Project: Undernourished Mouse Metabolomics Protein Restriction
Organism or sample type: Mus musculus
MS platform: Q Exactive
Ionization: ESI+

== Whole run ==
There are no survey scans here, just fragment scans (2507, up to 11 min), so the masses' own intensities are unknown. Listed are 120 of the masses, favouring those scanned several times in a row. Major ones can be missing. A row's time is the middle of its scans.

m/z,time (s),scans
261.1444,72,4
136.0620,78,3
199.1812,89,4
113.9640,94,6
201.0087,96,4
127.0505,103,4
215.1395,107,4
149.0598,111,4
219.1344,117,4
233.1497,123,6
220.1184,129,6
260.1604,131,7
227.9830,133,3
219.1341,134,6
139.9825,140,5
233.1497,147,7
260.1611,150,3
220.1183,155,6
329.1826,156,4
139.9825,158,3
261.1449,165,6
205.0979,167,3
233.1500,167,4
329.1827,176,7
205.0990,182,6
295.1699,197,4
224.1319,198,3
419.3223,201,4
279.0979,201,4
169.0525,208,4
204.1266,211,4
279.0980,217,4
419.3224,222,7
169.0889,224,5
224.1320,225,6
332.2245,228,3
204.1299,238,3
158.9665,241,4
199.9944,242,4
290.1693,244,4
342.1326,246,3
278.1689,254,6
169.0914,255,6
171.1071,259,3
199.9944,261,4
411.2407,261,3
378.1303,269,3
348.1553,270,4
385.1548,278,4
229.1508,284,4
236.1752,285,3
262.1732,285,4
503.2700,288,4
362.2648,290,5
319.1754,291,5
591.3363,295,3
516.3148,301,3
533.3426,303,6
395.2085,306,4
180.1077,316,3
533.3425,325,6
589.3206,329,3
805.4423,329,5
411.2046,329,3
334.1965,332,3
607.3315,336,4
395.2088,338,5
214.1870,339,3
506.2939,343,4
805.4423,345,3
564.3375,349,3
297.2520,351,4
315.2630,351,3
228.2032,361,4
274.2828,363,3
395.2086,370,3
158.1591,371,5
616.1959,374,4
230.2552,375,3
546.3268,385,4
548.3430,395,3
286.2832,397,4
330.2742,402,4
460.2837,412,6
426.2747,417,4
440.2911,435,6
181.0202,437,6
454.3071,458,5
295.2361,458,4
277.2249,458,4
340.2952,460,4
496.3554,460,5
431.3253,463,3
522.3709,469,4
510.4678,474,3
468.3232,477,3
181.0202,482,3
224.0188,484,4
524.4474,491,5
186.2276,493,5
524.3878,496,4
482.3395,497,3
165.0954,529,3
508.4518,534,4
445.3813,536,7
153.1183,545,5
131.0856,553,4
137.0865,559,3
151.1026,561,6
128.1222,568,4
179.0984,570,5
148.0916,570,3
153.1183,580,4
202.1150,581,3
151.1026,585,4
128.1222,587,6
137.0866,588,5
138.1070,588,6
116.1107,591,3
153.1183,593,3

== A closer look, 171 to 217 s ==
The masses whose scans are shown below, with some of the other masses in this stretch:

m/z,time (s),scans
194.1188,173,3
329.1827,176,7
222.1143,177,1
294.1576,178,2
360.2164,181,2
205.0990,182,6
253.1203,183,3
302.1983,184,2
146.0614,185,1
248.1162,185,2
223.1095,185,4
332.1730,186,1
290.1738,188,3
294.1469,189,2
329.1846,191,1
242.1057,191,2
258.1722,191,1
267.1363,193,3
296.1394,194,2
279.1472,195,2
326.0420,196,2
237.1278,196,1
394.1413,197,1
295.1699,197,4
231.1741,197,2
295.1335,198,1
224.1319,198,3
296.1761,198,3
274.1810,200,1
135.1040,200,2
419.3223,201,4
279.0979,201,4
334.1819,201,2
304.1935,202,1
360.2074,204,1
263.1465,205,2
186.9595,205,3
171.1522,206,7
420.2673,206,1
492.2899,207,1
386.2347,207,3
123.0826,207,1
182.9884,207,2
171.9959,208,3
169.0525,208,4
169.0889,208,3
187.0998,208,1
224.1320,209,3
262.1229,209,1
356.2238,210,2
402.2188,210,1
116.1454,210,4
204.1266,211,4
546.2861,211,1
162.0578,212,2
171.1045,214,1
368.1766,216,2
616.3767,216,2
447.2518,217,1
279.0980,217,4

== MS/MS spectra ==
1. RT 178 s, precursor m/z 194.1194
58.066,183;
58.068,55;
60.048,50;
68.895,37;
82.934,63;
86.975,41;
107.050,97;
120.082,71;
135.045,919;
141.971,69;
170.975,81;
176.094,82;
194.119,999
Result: [M]+ of C11H16NO2; a weak lead is (4-carboxyphenyl)methyl-trimethylazanium, C[N+](C)(C)Cc1ccc(C(=O)O)cc1 or something close to it. Estimated probability 0.52.
Chance of each structure for C11H16NO2 [M]+: (4-carboxyphenyl)methyl-trimethylazanium, C[N+](C)(C)Cc1ccc(C(=O)O)cc1, p=48% | (3-carboxyphenyl)methyl-trimethylazanium, C[N+](C)(C)Cc1cccc(C(=O)O)c1, p=6% | none of these, p=46%
Assigned peaks: m/z 58.066 C3H8N+ | m/z 107.050 C7H7O+ loss of C4H9NO | m/z 120.082 C8H10N+ loss of C3H6O2 | m/z 135.045 C8H7O2+ loss of C3H9N | m/z 194.119 precursor

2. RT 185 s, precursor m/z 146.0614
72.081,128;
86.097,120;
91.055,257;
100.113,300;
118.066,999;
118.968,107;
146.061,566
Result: Composition C9H8NO+; not identified further. Estimated probability 1.00. Class: Indoles and derivatives.
Assigned peaks: m/z 91.055 C7H7+ loss of C2HNO | m/z 118.066 C8H8N+ loss of CO | m/z 146.061 precursor

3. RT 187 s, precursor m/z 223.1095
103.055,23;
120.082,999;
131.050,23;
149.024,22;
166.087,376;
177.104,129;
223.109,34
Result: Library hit: Glycyl-L-phenylalanine; C11H14N2O3; [M+H]+; NCC(=O)NC(Cc1ccccc1)C(=O)O. Class: Organic acids and derivatives > Carboxylic acids and derivatives.
Assigned peaks: m/z 103.055 C8H7+ | m/z 120.082 C8H10N+ phenylalanine immonium | m/z 131.050 C9H7O+ loss of C2H8N2O2 | m/z 166.087 C9H12NO2+ from *NC(Cc1ccccc1)C(=O)O | m/z 177.104 C10H13N2O+ loss of CH2O2 | m/z 223.109 precursor

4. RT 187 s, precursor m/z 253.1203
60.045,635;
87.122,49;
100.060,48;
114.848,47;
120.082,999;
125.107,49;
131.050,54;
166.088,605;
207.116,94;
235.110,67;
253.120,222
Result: Ser-phe, NC(CO)C(=O)NC(Cc1ccccc1)C(=O)O or a close isomer (C12H16N2O4, [M+H]+). Estimated probability 1.00. Class: Carboxylic acids and derivatives.
Assigned peaks: m/z 60.045 C2H6NO+ | m/z 120.082 C8H10N+ | m/z 125.107 C7H13N2+ | m/z 131.050 C9H7O+ | m/z 253.120 precursor

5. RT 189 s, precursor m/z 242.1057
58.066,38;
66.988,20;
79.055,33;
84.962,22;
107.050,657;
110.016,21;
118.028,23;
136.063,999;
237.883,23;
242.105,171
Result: C12H12N5O+; most likely C12H11N5O as [M+H]+. No structure assigned. Estimated probability 1.00.
Assigned peaks: m/z 107.050 C7H7O+ | m/z 242.105 precursor

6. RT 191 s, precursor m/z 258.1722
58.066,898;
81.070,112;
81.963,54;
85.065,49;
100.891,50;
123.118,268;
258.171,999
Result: C13H24NO4+; most likely C13H23NO4 as [M+H]+. No structure assigned. Estimated probability 0.99.
Chance of each structure for C13H23NO4 [M+H]+: 4-oxo-4-(2,2,6,6-tetramethylpiperidin-4-yl)oxybutanoic acid, CC1(C)CC(OC(=O)CCC(=O)O)CC(C)(C)N1, p=39% | COC(=O)CC(=O)OC1CC(C)(C)NC(C)(C)C1, p=7% | none of these, p=54%
Assigned peaks: m/z 58.066 C3H8N+ | m/z 81.070 C6H9+ | m/z 85.065 C5H9O+ | m/z 123.118 C9H15+ | m/z 258.171 precursor

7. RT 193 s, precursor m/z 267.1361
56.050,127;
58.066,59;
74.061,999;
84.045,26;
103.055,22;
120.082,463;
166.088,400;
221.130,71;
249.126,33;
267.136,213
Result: [M+H]+ of H-Thr-Phe-OH (C13H18N2O4); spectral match. C(C)(O)C(N)C(=O)NC(Cc1ccccc1)C(=O)O.
Assigned peaks: m/z 56.050 C3H6N+ | m/z 58.066 C3H8N+ | m/z 74.061 C3H8NO+ | m/z 84.045 C4H6NO+ | m/z 120.082 C8H10N+ phenylalanine immonium | m/z 221.130 C12H17N2O2+ loss of CH2O2 | m/z 267.136 precursor

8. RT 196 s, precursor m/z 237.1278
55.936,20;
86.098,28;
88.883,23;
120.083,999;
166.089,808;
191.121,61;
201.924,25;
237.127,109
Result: Tentative formulas, best first: C9H21N2O3S+, score 0.28.

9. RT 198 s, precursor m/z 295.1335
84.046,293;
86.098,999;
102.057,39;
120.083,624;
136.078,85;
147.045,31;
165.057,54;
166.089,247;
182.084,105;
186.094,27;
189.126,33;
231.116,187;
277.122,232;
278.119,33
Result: Losses from the precursor: H2O to 277.122, CH2O2 + H2O to 231.116. Low-mass fragments fit 86.098 C5H12N+, 84.046 C4H6NO+. Commonly read as 86.098 (leucine or isoleucine immonium), 84.046 (glutamate or glutamine fragment), though other structures fit.

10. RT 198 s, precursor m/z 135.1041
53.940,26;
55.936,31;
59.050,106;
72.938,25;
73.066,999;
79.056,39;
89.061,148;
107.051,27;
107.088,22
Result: Losses from the precursor: C2H6O to 89.061. Low-mass fragments fit 59.050 C3H7O+.

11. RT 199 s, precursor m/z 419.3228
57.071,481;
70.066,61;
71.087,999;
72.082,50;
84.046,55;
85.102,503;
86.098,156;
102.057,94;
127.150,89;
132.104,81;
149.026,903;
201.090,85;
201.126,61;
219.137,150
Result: Low-mass fragments fit 85.102 C6H13+, 71.087 C5H11+, 70.066 C4H8N+, 57.071 C4H9+.

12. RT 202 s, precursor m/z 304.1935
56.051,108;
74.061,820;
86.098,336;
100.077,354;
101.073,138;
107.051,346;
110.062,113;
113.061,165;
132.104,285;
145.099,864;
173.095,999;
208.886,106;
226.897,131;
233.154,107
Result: Low-mass fragments fit 86.098 C5H12N+, 74.061 C3H8NO+, 56.051 C3H6N+. Commonly read as 86.098 (leucine or isoleucine immonium), though other structures fit.

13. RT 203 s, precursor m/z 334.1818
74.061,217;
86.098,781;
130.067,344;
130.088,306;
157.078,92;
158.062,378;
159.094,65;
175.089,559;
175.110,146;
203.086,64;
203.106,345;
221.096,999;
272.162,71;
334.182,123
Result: C14H28N3O4S+; most likely C14H27N3O4S as [M+H]+. No structure assigned. This scan alone may not settle the call. Estimated probability 0.73.
Chance of each structure for C14H27N3O4S [M+H]+: Ala-Ile-Met, CCC(C)C(NC(=O)C(C)N)C(=O)NC(CCSC)C(=O)O, p=23% | Ala-Leu-Met, CSCCC(NC(=O)C(CC(C)C)NC(=O)C(C)N)C(=O)O, p=6% | none of these, p=71%
Assigned peaks: m/z 74.061 C3H8NO+ | m/z 130.067 C6H12NS+ | m/z 157.078 C7H13N2S+ | m/z 158.062 C7H12NOS+ | m/z 159.094 C7H15N2S+ | m/z 175.089 C7H15N2OS+ | m/z 203.086 C8H15N2O2S+ | m/z 203.106 C13H15O2+ | m/z 221.096 C8H17N2O3S+ | m/z 272.162 C12H22N3O4+ loss of C2H6S | m/z 334.182 precursor

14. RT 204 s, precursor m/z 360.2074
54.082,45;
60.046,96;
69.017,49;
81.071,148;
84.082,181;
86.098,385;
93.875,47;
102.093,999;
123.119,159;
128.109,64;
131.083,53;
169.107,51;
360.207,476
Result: Low-mass fragments fit 86.098 C5H12N+, 81.071 C6H9+, 60.046 C2H6NO+. Commonly read as 86.098 (leucine or isoleucine immonium), though other structures fit.

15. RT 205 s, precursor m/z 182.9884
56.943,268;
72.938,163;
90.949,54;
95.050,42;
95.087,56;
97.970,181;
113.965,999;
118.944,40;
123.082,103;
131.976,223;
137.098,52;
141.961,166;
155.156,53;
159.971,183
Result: Reads as inorganic or metal-containing ion. Estimated probability 0.80.

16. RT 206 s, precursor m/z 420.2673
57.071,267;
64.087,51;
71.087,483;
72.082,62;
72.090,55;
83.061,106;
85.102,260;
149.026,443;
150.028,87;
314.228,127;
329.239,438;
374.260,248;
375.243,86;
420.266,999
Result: Losses from the precursor: CH2O2 to 374.260. Low-mass fragments fit 85.102 C6H13+, 83.061 C4H7N2+, 72.082 C4H10N+, 71.087 C5H11+, 57.071 C4H9+. Tentative formulas, best first: C23H38N3O2S+, score 0.20.

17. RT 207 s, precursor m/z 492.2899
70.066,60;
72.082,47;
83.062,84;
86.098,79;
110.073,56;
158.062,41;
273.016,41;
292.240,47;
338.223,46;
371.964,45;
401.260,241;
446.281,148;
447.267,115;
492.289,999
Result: Losses from the precursor: CH3NO to 447.267. Low-mass fragments fit 83.062 C4H7N2+, 72.082 C4H10N+, 70.066 C4H8N+. Commonly read as 70.066 (proline immonium), though other structures fit. Tentative formulas, best first: C26H42N3O4S+, score 0.14.

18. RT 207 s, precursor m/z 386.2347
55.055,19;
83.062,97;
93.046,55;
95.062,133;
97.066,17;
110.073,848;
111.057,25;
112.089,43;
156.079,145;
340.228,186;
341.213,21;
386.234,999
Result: Losses from the precursor: CH2O2 to 340.228. Low-mass fragments fit 83.062 C4H7N2+.

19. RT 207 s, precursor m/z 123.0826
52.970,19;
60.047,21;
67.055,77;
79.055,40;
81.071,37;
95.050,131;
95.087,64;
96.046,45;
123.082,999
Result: Losses from the precursor: CO to 95.087, C2H4 to 95.050, C2H2O to 81.071. Low-mass fragments fit 95.050 C6H7O+, 79.055 C6H7+, 67.055 C5H7+.

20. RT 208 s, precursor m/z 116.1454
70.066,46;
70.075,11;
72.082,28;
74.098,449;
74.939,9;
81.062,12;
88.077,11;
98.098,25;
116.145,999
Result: Losses from the precursor: C3H6 to 74.098. Low-mass fragments fit 74.098 C4H12N+, 72.082 C4H10N+.

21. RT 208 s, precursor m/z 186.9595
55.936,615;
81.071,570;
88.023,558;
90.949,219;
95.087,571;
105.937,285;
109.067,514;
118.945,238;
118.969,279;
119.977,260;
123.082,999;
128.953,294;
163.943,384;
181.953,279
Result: Reads as inorganic or metal-containing ion. Estimated probability 0.80.

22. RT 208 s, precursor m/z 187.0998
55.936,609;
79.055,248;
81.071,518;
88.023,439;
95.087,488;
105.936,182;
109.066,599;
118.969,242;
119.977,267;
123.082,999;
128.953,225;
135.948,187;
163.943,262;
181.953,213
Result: Low-mass fragments fit 81.071 C6H9+, 79.055 C6H7+.

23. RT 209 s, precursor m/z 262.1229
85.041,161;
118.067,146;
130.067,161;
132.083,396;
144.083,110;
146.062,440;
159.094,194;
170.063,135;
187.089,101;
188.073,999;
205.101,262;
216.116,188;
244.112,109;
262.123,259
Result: Best ion formula, uncertain: C10H20N3O3S+. Estimated probability 0.73.
Assigned peaks: m/z 85.041 C3H5N2O+ | m/z 130.067 C6H12NS+ | m/z 144.083 C7H14NS+ | m/z 146.062 C6H12NOS+ | m/z 170.063 C8H12NOS+ loss of C2H8N2O2 | m/z 187.089 C8H15N2OS+ loss of C2H5NO2 | m/z 188.073 C8H14NO2S+ loss of C2H6N2O | m/z 205.101 C8H17N2O2S+ loss of C2H3NO | m/z 216.116 C9H18N3OS+ loss of CH2O2 | m/z 244.112 C10H18N3O2S+ loss of H2O | m/z 262.123 precursor

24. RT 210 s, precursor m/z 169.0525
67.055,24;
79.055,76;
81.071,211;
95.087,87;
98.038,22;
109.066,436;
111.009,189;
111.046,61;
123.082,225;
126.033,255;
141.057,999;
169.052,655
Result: Losses from the precursor: CO to 141.057. Low-mass fragments fit 81.071 C6H9+, 79.055 C6H7+.

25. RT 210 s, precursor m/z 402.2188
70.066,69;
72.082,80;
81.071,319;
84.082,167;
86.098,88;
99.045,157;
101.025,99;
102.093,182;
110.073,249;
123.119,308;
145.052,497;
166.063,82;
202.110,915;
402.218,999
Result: Low-mass fragments fit 99.045 C5H7O2+, 84.082 C5H10N+, 72.082 C4H10N+, 70.066 C4H8N+. Commonly read as 84.082 (lysine or pipecolate immonium), though other structures fit.

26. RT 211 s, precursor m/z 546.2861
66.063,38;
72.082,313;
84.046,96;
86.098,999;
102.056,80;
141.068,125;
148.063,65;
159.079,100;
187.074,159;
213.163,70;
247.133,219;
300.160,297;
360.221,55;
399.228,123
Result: Low-mass fragments fit 84.046 C4H6NO+, 72.082 C4H10N+.

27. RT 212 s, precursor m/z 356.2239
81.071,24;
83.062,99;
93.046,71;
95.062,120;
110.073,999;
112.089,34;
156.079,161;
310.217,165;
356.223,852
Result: Losses from the precursor: CH2O2 to 310.217. Low-mass fragments fit 83.062 C4H7N2+.

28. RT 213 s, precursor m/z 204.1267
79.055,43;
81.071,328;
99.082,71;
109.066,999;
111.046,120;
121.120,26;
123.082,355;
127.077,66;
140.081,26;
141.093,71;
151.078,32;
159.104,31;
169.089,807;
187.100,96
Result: Losses from the precursor: H2O + NH3 to 169.089. Low-mass fragments fit 81.071 C6H9+.

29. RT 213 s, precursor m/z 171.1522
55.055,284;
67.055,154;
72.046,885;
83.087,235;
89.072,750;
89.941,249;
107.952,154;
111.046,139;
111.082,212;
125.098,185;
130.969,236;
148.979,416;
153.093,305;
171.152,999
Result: Low-mass fragments fit 83.087 C6H11+, 72.046 C3H6NO+, 67.055 C5H7+, 55.055 C4H7+.

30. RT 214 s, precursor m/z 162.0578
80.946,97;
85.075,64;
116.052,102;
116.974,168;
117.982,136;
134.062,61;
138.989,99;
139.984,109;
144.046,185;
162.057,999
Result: Best ion formula, uncertain: C6H12NO2S+. The call may need more than this one scan.

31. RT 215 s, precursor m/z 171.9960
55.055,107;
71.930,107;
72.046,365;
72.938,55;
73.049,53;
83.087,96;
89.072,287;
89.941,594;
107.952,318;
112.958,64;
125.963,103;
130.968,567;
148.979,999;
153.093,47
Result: Reads as inorganic or metal-containing ion. Estimated probability 0.80.

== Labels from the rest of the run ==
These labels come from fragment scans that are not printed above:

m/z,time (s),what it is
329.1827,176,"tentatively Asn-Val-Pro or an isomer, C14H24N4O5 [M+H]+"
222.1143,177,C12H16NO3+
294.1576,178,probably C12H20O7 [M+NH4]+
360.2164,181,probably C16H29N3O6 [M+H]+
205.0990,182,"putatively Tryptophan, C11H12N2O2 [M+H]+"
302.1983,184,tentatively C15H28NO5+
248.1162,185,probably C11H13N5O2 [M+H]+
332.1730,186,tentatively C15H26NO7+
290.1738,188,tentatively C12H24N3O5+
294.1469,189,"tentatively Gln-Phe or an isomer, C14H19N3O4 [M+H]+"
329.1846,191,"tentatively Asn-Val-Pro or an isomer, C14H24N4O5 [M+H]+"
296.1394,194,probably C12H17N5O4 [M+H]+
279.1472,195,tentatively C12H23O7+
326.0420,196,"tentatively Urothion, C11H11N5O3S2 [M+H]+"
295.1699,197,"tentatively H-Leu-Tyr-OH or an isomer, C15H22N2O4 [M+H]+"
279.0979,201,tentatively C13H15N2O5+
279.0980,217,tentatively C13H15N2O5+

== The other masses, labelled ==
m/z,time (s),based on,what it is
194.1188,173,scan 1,"tentatively (4-carboxyphenyl)methyl-trimethylazanium or an isomer, C11H16NO2 [M]+, usually a lab contaminant"
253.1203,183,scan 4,"Ser-phe or an isomer, C12H16N2O4 [M+H]+"
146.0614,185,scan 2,C9H8NO+
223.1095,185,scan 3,"putatively Glycyl-L-phenylalanine, C11H14N2O3 [M+H]+"
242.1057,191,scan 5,probably C12H11N5O [M+H]+
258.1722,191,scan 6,probably C13H23NO4 [M+H]+
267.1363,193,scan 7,"putatively H-Thr-Phe-OH, C13H18N2O4 [M+H]+"
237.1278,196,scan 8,unassigned
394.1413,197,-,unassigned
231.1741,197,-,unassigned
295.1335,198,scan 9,unassigned
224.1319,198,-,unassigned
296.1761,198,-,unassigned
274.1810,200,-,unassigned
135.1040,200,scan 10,unassigned
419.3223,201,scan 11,unassigned
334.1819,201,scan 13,probably C14H27N3O4S [M+H]+
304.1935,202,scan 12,unassigned
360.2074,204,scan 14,unassigned
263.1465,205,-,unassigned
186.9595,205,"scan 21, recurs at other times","probably an inorganic or metal-containing ion (perhaps background, or a peak's tail)"
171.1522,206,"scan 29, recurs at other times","unassigned (perhaps background, or a peak's tail)"
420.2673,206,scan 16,unassigned
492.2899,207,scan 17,unassigned
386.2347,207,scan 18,unassigned
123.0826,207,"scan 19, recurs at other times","unassigned (perhaps background, or a peak's tail)"
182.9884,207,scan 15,probably an inorganic or metal-containing ion
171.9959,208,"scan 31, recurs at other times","probably an inorganic or metal-containing ion (perhaps background, or a peak's tail)"
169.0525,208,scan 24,unassigned
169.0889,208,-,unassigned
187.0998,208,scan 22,unassigned
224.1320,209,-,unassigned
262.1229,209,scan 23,tentatively C10H20N3O3S+
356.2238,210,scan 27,unassigned
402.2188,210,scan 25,unassigned
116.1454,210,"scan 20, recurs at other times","unassigned (perhaps background, or a peak's tail)"
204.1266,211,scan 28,unassigned
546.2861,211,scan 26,unassigned
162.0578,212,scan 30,tentatively C6H12NO2S+
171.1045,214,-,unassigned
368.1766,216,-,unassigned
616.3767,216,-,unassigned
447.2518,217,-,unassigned